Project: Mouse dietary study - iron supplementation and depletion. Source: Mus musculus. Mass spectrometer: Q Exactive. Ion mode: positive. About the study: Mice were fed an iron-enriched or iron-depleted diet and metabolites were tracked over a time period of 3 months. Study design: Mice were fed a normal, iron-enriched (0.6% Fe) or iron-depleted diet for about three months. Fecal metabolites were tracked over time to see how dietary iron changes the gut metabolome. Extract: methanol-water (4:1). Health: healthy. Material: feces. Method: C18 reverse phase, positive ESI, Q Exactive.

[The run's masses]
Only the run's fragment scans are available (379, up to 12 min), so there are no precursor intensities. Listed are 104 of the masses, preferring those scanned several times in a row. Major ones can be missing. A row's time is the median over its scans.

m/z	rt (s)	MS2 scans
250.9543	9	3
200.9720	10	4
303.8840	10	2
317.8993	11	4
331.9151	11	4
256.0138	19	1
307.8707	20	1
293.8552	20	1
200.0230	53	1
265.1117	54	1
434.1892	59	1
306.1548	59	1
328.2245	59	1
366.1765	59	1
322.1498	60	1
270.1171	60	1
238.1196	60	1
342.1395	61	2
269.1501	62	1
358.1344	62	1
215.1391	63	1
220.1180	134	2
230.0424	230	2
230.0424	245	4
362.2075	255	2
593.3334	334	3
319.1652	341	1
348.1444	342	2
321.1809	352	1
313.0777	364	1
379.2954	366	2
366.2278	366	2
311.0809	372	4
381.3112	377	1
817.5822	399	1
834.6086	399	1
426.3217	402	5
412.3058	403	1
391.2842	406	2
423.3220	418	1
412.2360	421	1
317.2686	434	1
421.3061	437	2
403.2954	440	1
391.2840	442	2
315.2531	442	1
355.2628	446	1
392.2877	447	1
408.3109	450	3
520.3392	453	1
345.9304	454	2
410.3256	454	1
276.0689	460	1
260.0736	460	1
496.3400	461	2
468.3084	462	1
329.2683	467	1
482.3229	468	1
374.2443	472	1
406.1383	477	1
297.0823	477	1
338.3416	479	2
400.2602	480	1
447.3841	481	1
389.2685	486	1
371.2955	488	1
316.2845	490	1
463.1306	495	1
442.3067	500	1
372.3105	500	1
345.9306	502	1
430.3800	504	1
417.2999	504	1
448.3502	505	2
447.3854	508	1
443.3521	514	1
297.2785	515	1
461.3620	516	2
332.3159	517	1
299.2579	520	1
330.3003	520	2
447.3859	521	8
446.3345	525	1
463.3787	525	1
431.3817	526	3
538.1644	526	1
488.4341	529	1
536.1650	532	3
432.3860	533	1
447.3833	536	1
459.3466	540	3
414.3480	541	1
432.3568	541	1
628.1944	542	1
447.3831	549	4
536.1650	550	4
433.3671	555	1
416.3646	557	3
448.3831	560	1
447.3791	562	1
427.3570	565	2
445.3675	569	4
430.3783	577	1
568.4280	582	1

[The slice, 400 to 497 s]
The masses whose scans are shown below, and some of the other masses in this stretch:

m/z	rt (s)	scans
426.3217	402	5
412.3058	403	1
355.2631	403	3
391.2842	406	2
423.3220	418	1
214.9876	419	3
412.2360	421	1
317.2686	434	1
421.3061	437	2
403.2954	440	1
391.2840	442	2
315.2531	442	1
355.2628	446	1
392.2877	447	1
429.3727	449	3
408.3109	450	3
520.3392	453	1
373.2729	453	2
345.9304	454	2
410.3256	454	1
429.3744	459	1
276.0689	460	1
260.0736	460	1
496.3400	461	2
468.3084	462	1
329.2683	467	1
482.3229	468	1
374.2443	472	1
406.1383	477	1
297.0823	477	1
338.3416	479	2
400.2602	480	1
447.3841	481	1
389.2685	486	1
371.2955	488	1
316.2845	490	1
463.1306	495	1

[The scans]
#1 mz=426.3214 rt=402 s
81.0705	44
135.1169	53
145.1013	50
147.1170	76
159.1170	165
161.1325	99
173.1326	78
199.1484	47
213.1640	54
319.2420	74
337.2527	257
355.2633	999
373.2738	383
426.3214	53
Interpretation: [M+NH4]+ of C24H40O5, probably Muricholic acid, CC(CCC(=O)O)C1CCC2C3C(O)C(O)C4CC(O)CCC4(C)C3CCC12C. Confidence 0.73. Likely class: Steroids and steroid derivatives.
Peaks: 81.0705 = C6H9+; 135.1169 = C10H15+; 145.1013 = C11H13+; 147.1170 = C11H15+; 159.1170 = C12H15+; 161.1325 = C12H17+; 173.1326 = C13H17+; 199.1484 = C15H19+; 213.1640 = C16H21+; 337.2527 = C24H33O+; 355.2633 = C24H35O2+; 373.2738 = C24H37O3+ (loss of 2 H2O + NH3); 426.3214 = precursor
Possible structures for C24H40O5 [M+NH4]+ (probability): Muricholic acid, CC(CCC(=O)O)C1CCC2C3C(O)C(O)C4CC(O)CCC4(C)C3CCC12C 0.73; CC(CCC(=O)O)C1CCC2C3C(O)CC4CC(O)CCC4(C)C3C(O)CC12C 0.05; none of these 0.22

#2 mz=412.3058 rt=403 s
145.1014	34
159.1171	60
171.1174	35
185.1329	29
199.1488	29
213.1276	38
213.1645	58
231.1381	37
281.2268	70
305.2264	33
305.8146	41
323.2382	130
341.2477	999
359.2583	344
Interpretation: [M+NH4]+ of C23H38O5; best candidate, uncertain: Norcholic acid, CC(CC(=O)O)C1CCC2C3C(O)CC4CC(O)CCC4(C)C3CC(O)C12C. Confidence 0.53. Likely class: Steroids and steroid derivatives.
Peaks: 159.1171 = C12H15+; 213.1645 = C16H21+; 281.2268 = C21H29+; 323.2382 = C23H31O+; 341.2477 = C23H33O2+; 359.2583 = C23H35O3+ (loss of 2 H2O + NH3)
Possible structures for C23H38O5 [M+NH4]+ (probability): Norcholic acid, CC(CC(=O)O)C1CCC2C3C(O)CC4CC(O)CCC4(C)C3CC(O)C12C 0.53; CC(CCC(=O)O)C1CCC2C1C(O)CC1C2C(O)CC2CC(O)CCC21C 0.08; CC(CCC(=O)O)C1CCC2C3C(O)CC4CC(O)CCC4C3CC(O)C12C 0.05; Noravicholic acid, CC(CC(=O)O)C1C(O)CC2C3C(O)CC4CC(O)CCC4(C)C3CCC21C 0.04; CC(CCC(=O)O)C1C(O)CC2C1CCC1C2C(O)CC2CC(O)CCC21C 0.04; none of these 0.26

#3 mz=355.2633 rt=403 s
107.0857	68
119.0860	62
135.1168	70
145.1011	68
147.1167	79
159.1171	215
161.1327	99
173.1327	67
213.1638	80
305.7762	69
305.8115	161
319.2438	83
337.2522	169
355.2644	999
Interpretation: Composition C24H35O2+; not identified further. Confidence 1.00. Likely class: Steroids and steroid derivatives. May be an in-source fragment.
Peaks: 107.0857 = C8H11+; 119.0860 = C9H11+; 135.1168 = C10H15+; 145.1011 = C11H13+; 147.1167 = C11H15+; 159.1171 = C12H15+; 161.1327 = C12H17+; 173.1327 = C13H17+; 213.1638 = C16H21+; 319.2438 = C24H31+ (loss of 2 H2O); 337.2522 = C24H33O+ (loss of H2O); 355.2644 = precursor

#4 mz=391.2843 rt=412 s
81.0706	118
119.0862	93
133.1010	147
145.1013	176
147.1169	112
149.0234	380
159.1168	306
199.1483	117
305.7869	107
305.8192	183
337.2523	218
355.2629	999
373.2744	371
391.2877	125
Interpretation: Elutes with scan 1, and the two masses fit one molecule, C24H40O5, as [M+NH4]+ there and [M+H-H2O]+ here. That would make the ion C24H39O4+.
Peaks: 81.0706 = C6H9+; 119.0862 = C9H11+; 133.1010 = C10H13+; 145.1013 = C11H13+; 147.1169 = C11H15+; 149.0234 = C8H5O3+; 159.1168 = C12H15+; 199.1483 = C15H19+; 337.2523 = C24H33O+ (loss of 3 H2O); 355.2629 = C24H35O2+ (loss of 2 H2O); 373.2744 = C24H37O3+ (loss of H2O); 391.2877 = precursor

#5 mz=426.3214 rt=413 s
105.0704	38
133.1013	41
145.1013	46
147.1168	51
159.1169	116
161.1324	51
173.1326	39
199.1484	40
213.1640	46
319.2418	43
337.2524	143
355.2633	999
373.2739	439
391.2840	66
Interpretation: [M+NH4]+ of cholic acid (C24H40O5); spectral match. CC(CCC(=O)O)C1CCC2C3C(O)CC4CC(O)CCC4(C)C3CC(O)C12C.
Peaks: 105.0704 = C8H9+; 133.1013 = C10H13+; 145.1013 = C11H13+; 147.1168 = C11H15+; 159.1169 = C12H15+; 161.1324 = C12H17+; 173.1326 = C13H17+; 199.1484 = C15H19+; 213.1640 = C16H21+; 337.2524 = C24H33O+; 355.2633 = C24H35O2+; 373.2739 = C24H37O3+ (loss of 2 H2O + NH3)

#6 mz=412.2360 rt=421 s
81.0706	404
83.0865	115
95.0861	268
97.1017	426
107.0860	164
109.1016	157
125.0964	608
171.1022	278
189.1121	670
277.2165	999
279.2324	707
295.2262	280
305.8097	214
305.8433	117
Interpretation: Tentative composition C18H38NO7S+. Confidence 0.72.
Peaks: 81.0706 = C6H9+; 83.0865 = C6H11+; 95.0861 = C7H11+; 97.1017 = C7H13+; 107.0860 = C8H11+; 109.1016 = C8H13+; 125.0964 = C8H13O+; 171.1022 = C9H15O3+; 189.1121 = C9H17O4+

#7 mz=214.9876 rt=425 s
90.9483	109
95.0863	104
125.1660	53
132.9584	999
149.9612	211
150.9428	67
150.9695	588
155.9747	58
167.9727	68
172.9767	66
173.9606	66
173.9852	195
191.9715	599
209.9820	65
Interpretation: Likely inorganic or metal-containing ion. Confidence 0.80.

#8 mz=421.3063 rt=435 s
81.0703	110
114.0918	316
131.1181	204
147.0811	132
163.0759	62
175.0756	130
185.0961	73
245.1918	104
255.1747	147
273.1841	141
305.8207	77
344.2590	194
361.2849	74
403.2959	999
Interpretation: Likely formula C24H40N2O4 ([M+H]+, ion C24H41N2O4+). Confidence 0.80.
Peaks: 81.0703 = C6H9+; 114.0918 = C6H12NO+; 131.1181 = C6H15N2O+; 147.0811 = C10H11O+; 163.0759 = C10H11O2+; 175.0756 = C11H11O2+; 185.0961 = C13H13O+; 344.2590 = C22H34NO2+ (loss of C2H7NO2); 361.2849 = C22H37N2O2+ (loss of C2H4O2); 403.2959 = C24H39N2O3+ (loss of H2O)

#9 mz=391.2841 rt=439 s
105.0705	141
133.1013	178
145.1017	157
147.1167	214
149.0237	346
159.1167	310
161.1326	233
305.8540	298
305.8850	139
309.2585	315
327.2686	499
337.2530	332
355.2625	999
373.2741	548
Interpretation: Composition C24H39O4+; not identified further. Confidence 1.00.
Peaks: 105.0705 = C8H9+; 133.1013 = C10H13+; 145.1017 = C11H13+; 147.1167 = C11H15+; 149.0237 = C8H5O3+; 159.1167 = C12H15+; 161.1326 = C12H17+; 309.2585 = C23H33+; 327.2686 = C23H35O+ (loss of CH2O2 + H2O); 337.2530 = C24H33O+ (loss of 3 H2O); 355.2625 = C24H35O2+ (loss of 2 H2O); 373.2741 = C24H37O3+ (loss of H2O)
Possible structures for C24H38O4 [M+H]+ (probability): 12-Ketolithocholic acid, CC(CCC(=O)O)C1CCC2C3CCC4CC(O)CCC4(C)C3CC(=O)C12C 0.23; 3beta-Hydroxy-11-oxo-5beta-cholan-24-oic Acid, CC(CCC(=O)O)C1CCC2C3CCC4CC(O)CCC4(C)C3C(=O)CC12C 0.12; CC(CCC(=O)O)C1CCC2C3CC(=O)C4CC(O)CCC4(C)C3CCC12C 0.08; CC(CC(O)C(=O)O)C1CCC2C3CC(=O)C4CCCCC4(C)C3CCC12C 0.08; 3a,7k-chenodeoxy-cholic-acid, CC(CCC(=O)O)C1CCC2C3C(=O)CC4CC(O)CCC4(C)C3CCC12C 0.05; none of these 0.44

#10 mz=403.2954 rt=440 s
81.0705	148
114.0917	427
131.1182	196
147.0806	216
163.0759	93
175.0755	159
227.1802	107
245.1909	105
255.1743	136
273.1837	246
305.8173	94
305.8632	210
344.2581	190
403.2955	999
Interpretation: Elutes with scan 8, and the two masses fit one molecule, C24H40N2O4, as [M+H]+ there and [M+H-H2O]+ here. That would make the ion C24H39N2O3+.
Peaks: 81.0705 = C6H9+; 114.0917 = C6H12NO+; 131.1182 = C6H15N2O+; 147.0806 = C10H11O+; 163.0759 = C10H11O2+; 175.0755 = C11H11O2+; 227.1802 = C17H23+; 245.1909 = C17H25O+; 255.1743 = C18H23O+; 344.2581 = C22H34NO2+ (loss of C2H5NO); 403.2955 = precursor

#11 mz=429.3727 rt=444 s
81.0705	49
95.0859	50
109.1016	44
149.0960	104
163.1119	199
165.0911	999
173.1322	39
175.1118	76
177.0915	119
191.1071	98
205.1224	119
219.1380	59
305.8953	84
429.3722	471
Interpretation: Composition C29H49O2+; not identified further. Confidence 0.98. Likely class: Prenol lipids.
Peaks: 81.0705 = C6H9+; 95.0859 = C7H11+; 109.1016 = C8H13+; 149.0960 = C10H13O+; 163.1119 = C11H15O+; 165.0911 = C10H13O2+; 175.1118 = C12H15O+; 177.0915 = C11H13O2+; 191.1071 = C12H15O2+; 205.1224 = C13H17O2+; 219.1380 = C14H19O2+; 429.3722 = precursor

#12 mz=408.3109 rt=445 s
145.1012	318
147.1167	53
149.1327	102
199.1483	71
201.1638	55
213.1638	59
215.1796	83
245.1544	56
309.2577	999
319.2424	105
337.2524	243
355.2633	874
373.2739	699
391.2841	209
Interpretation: Level 3: C24H38O4 | [M+NH4]+ | 12-Ketolithocholic acid or isomer | C1(=O)CC2C(CCC3CC(O)CCC32C)C2CCC(C(C)CCC(=O)O)C12C.
Peaks: 145.1012 = C11H13+; 147.1167 = C11H15+; 149.1327 = C11H17+; 199.1483 = C15H19+; 201.1638 = C15H21+; 213.1638 = C16H21+; 215.1796 = C16H23+; 309.2577 = C23H33+; 337.2524 = C24H33O+; 355.2633 = C24H35O2+ (loss of 2 H2O + NH3); 373.2739 = C24H37O3+ (loss of H2O + NH3); 391.2841 = C24H39O4+ (loss of NH3)

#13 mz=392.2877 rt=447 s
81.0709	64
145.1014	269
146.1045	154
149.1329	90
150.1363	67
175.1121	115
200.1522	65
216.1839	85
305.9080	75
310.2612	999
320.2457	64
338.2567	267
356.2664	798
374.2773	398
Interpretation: Composition C24H39O4+; not identified further. What was isolated is the M+1 isotope of that ion.

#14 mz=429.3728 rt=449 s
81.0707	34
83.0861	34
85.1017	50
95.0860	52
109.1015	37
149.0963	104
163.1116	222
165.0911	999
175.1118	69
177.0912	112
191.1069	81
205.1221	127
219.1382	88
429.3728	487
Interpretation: Composition C29H49O2+; not identified further. Confidence 0.98. Likely class: Prenol lipids.
Peaks: 85.1017 = C6H13+; 95.0860 = C7H11+; 149.0963 = C10H13O+; 163.1116 = C11H15O+; 165.0911 = C10H13O2+; 175.1118 = C12H15O+; 177.0912 = C11H13O2+; 191.1069 = C12H15O2+; 205.1221 = C13H17O2+; 219.1382 = C14H19O2+; 429.3728 = precursor

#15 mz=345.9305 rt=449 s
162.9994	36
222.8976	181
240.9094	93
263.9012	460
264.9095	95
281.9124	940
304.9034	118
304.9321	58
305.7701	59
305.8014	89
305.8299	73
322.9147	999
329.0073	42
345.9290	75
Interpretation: Likely inorganic or metal-containing ion. Confidence 0.80.

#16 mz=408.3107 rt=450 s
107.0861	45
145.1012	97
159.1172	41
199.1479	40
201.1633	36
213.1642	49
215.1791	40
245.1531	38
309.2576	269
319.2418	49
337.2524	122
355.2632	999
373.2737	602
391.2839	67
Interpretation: [M+NH4]+ of C24H38O4; a weak lead is 7alpha-hydroxy-3-oxo-5beta-cholan-24-oate, CC(CCC(=O)O)C1CCC2C3C(O)CC4CC(=O)CCC4(C)C3CCC12C or something close to it. Confidence 0.67.
Peaks: 107.0861 = C8H11+; 145.1012 = C11H13+; 159.1172 = C12H15+; 199.1479 = C15H19+; 213.1642 = C16H21+; 215.1791 = C16H23+; 309.2576 = C23H33+; 319.2418 = C24H31+; 337.2524 = C24H33O+; 355.2632 = C24H35O2+ (loss of 2 H2O + NH3); 373.2737 = C24H37O3+ (loss of H2O + NH3); 391.2839 = C24H39O4+ (loss of NH3)

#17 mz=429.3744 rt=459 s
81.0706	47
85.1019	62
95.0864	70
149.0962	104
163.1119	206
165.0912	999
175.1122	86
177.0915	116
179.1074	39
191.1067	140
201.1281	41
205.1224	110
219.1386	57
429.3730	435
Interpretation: Composition C29H49O2+; not identified further. Confidence 0.99. Likely class: Prenol lipids.
Peaks: 81.0706 = C6H9+; 85.1019 = C6H13+; 95.0864 = C7H11+; 149.0962 = C10H13O+; 163.1119 = C11H15O+; 165.0912 = C10H13O2+; 175.1122 = C12H15O+; 177.0915 = C11H13O2+; 191.1067 = C12H15O2+; 201.1281 = C14H17O+; 205.1224 = C13H17O2+; 219.1386 = C14H19O2+; 429.3730 = precursor
Possible structures (probability): Cc1c(C)c2c(c(C)c1O)C=CC(C)(CCCC(C)CCCC(C)CCCC(C)C)O2 as [M+H]+ 0.12; Tocopherylquinone, CC1=C(C)C(=O)C(CCC(C)(O)CCCC(C)CCCC(C)CCCC(C)C)=C(C)C1=O as [M+H-H2O]+ 0.09; Cc1c(C)c2c(c(C)c1O)CCC(C)(CCCC(C)CCCC(C)CCCC(C)(C)O)O2 as [M+H-H2O]+ 0.04; 13-hydroxy-alpha-tocopherol, Cc1c(C)c2c(c(C)c1O)CCC(C)(CCCC(C)CCCC(C)CCCC(C)CO)O2 as [M+H-H2O]+ 0.03; none of these 0.72

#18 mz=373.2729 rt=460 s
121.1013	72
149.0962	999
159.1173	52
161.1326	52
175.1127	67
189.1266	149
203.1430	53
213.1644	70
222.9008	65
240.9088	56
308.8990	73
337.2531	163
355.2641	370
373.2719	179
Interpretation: This mass peaks at the same time as that of scan 12, and the two masses fit one molecule, C24H38O4, as [M+NH4]+ there and [M+H-H2O]+ here. That would make the ion C24H37O3+.
Peaks: 121.1013 = C9H13+; 149.0962 = C10H13O+; 159.1173 = C12H15+; 161.1326 = C12H17+; 175.1127 = C12H15O+; 203.1430 = C14H19O+; 213.1644 = C16H21+; 337.2531 = C24H33O+ (loss of 2 H2O); 355.2641 = C24H35O2+ (loss of H2O); 373.2719 = precursor

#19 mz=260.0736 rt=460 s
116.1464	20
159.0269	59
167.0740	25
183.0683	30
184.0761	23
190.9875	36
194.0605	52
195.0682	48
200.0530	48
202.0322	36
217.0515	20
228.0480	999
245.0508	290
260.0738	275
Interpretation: Likely formula C14H13NO2S ([M+H]+, ion C14H14NO2S+). Confidence 0.83.
Peaks: 159.0269 = C10H7S+; 194.0605 = C13H8NO+; 200.0530 = C12H10NS+ (loss of C2H4O2); 228.0480 = C13H10NOS+ (loss of CH4O); 245.0508 = C13H11NO2S+•; 260.0738 = precursor
Possible structures for C14H13NO2S [M+H]+ (probability): COC(=O)C1=CSC(C)c2c1[nH]c1ccccc21 0.12; none of these 0.88

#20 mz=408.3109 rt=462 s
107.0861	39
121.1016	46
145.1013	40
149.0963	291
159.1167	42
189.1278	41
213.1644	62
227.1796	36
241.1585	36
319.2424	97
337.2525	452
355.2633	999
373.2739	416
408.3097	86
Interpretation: Composition C24H42NO4+; not identified further. Confidence 1.00. Likely class: Steroids and steroid derivatives.
Peaks: 121.1016 = C9H13+; 145.1013 = C11H13+; 149.0963 = C10H13O+; 159.1167 = C12H15+; 189.1278 = C13H17O+; 213.1644 = C16H21+; 319.2424 = C24H31+; 337.2525 = C24H33O+; 355.2633 = C24H35O2+ (loss of 2 H2O + NH3); 373.2739 = C24H37O3+ (loss of H2O + NH3); 408.3097 = precursor

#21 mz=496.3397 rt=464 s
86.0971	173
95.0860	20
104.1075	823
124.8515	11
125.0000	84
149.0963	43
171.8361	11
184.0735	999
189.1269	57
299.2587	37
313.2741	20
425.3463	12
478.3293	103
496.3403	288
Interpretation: LPC 16:0, C24H50NO7P, [M+H]+; lysophosphatidylcholine by its class-specific fragments.
Peaks: 86.0971 = C5H12N+; 104.1075 = C5H14NO+; 125.0000 = C2H6O4P+; 149.0963 = C10H13O+; 184.0735 = C5H15NO4P+; 189.1269 = C13H17O+; 478.3293 = C24H49NO6P+ (loss of H2O); 496.3403 = precursor

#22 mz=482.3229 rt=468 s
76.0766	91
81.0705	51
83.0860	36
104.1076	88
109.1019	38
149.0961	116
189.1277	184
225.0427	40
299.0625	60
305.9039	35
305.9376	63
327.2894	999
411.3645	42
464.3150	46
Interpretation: Tentative composition C23H49NO7P+. Confidence 0.89. Likely class: Glycerophospholipids.
Peaks: 76.0766 = C3H10NO+; 81.0705 = C6H9+; 104.1076 = C5H14NO+; 149.0961 = C10H13O+; 189.1277 = C13H17O+; 327.2894 = C20H39O3+; 464.3150 = C23H47NO6P+ (loss of H2O)

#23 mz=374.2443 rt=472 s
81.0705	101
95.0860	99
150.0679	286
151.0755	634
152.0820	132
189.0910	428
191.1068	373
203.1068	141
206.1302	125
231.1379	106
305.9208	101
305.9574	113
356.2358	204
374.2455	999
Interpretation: Losses from the precursor: H2O to 356.2358. Tentative formulas, best first: C21H32N3O3+, score 0.89. The first would be C21H31N3O3 as [M+H]+. Under C21H32N3O3+: fragments: 231.1379 C15H19O2+, 206.1302 C11H16N3O+, 203.1068 C13H15O2+, 191.1068 C12H15O2+, 189.0910 C12H13O2+, 152.0820 C7H10N3O+, 151.0755 C9H11O2+, 95.0860 C7H11+, 81.0705 C6H9+. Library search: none.

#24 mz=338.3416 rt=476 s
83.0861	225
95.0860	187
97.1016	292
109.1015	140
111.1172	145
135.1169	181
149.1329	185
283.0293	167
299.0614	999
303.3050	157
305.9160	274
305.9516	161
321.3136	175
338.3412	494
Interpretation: Losses from the precursor: H2O + NH3 to 303.3050. Small ions: 135.1169 C10H15+, 111.1172 C8H15+, 109.1015 C8H13+, 97.1016 C7H13+, 95.0860 C7H11+, 83.0861 C6H11+. No formula scored well. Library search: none.

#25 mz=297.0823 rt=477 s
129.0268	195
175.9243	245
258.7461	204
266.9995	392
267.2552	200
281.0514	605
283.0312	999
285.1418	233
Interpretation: Tentative composition C12H13F3N2NaO2+. Much of the strong signal is not assigned to this ion.

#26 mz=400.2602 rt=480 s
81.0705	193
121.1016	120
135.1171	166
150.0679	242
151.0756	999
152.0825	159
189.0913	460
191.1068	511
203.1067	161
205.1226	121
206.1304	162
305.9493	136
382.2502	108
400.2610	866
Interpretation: Losses from the precursor: H2O to 382.2502. Tentative formulas, best first: C21H39NO4P+, score 0.54; C23H34N3O3+, score 0.44. The first would be C21H38NO4P as [M+H]+. Under C21H39NO4P+: peaks explained: 382.2502 C21H37NO3P+, 135.1171 C10H15+, 121.1016 C9H13+, 81.0705 C6H9+. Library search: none.

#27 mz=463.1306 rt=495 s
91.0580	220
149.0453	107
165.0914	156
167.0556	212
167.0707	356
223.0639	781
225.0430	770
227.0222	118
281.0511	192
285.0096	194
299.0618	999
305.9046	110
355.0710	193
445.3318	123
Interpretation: No formula scored well. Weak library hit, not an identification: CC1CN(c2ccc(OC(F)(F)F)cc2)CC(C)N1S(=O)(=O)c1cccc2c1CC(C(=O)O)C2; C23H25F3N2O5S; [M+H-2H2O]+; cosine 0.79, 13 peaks.

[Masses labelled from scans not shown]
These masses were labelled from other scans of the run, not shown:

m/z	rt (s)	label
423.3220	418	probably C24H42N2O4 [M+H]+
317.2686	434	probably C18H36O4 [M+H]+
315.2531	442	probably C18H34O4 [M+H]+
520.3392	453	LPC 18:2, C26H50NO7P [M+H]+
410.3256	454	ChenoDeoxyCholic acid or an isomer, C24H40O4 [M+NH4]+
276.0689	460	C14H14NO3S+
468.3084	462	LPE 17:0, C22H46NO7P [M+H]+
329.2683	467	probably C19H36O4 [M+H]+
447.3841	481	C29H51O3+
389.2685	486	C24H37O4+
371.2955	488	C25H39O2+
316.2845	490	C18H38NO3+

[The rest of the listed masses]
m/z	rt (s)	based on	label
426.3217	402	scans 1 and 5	likely Muricholic acid, C24H40O5 [M+NH4]+
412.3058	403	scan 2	tentatively Norcholic acid, C23H38O5 [M+NH4]+
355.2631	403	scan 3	C24H35O2+
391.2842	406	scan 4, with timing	probably [M+H-H2O]+ of the molecule that gives 426.3217 (likely Muricholic acid)
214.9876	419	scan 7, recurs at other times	probably an inorganic or metal-containing ion (perhaps background, or a peak's tail)
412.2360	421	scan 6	tentatively C18H38NO7S+
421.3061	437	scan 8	probably C24H40N2O4 [M+H]+
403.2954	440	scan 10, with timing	probably [M+H-H2O]+ of the molecule that gives 421.3061 (C24H40N2O4)
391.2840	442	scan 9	C24H39O4+
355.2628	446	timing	probably [M+H-2H2O]+ of the molecule that gives 408.3109 (tentatively 12-Ketolithocholic acid or an isomer)
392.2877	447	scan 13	perhaps an isotope peak of C24H39O4+
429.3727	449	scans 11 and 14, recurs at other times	C29H49O2+ (perhaps background, or a peak's tail)
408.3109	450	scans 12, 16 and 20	tentatively 12-Ketolithocholic acid or an isomer, C24H38O4 [M+NH4]+
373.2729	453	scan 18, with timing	probably [M+H-H2O]+ of the molecule that gives 408.3109 (tentatively 12-Ketolithocholic acid or an isomer)
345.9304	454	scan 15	probably an inorganic or metal-containing ion
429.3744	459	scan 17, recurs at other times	C29H49O2+ (perhaps background, or a peak's tail)
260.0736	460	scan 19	probably C14H13NO2S [M+H]+
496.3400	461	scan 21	LPC 16:0, C24H50NO7P [M+H]+
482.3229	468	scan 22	tentatively C23H49NO7P+
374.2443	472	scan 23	unassigned
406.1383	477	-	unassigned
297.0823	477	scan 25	tentatively C12H13F3N2NaO2+ (the spectrum may be mixed)
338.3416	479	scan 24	unassigned
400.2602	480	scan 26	unassigned
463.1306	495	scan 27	unassigned

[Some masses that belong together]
- At 402 s, 2 masses probably come from one molecule, likely Muricholic acid (C24H40O5): 426.3217 [M+NH4]+ and 391.2842 [M+H-H2O]+.
- At 437 s, 2 masses probably come from one molecule, C24H40N2O4: 421.3061 [M+H]+ and 403.2954 [M+H-H2O]+.
- At 450 s, 3 masses probably come from one molecule, tentatively 12-Ketolithocholic acid or an isomer (C24H38O4): 408.3109 [M+NH4]+, 373.2729 [M+H-H2O]+ and 355.2628 [M+H-2H2O]+.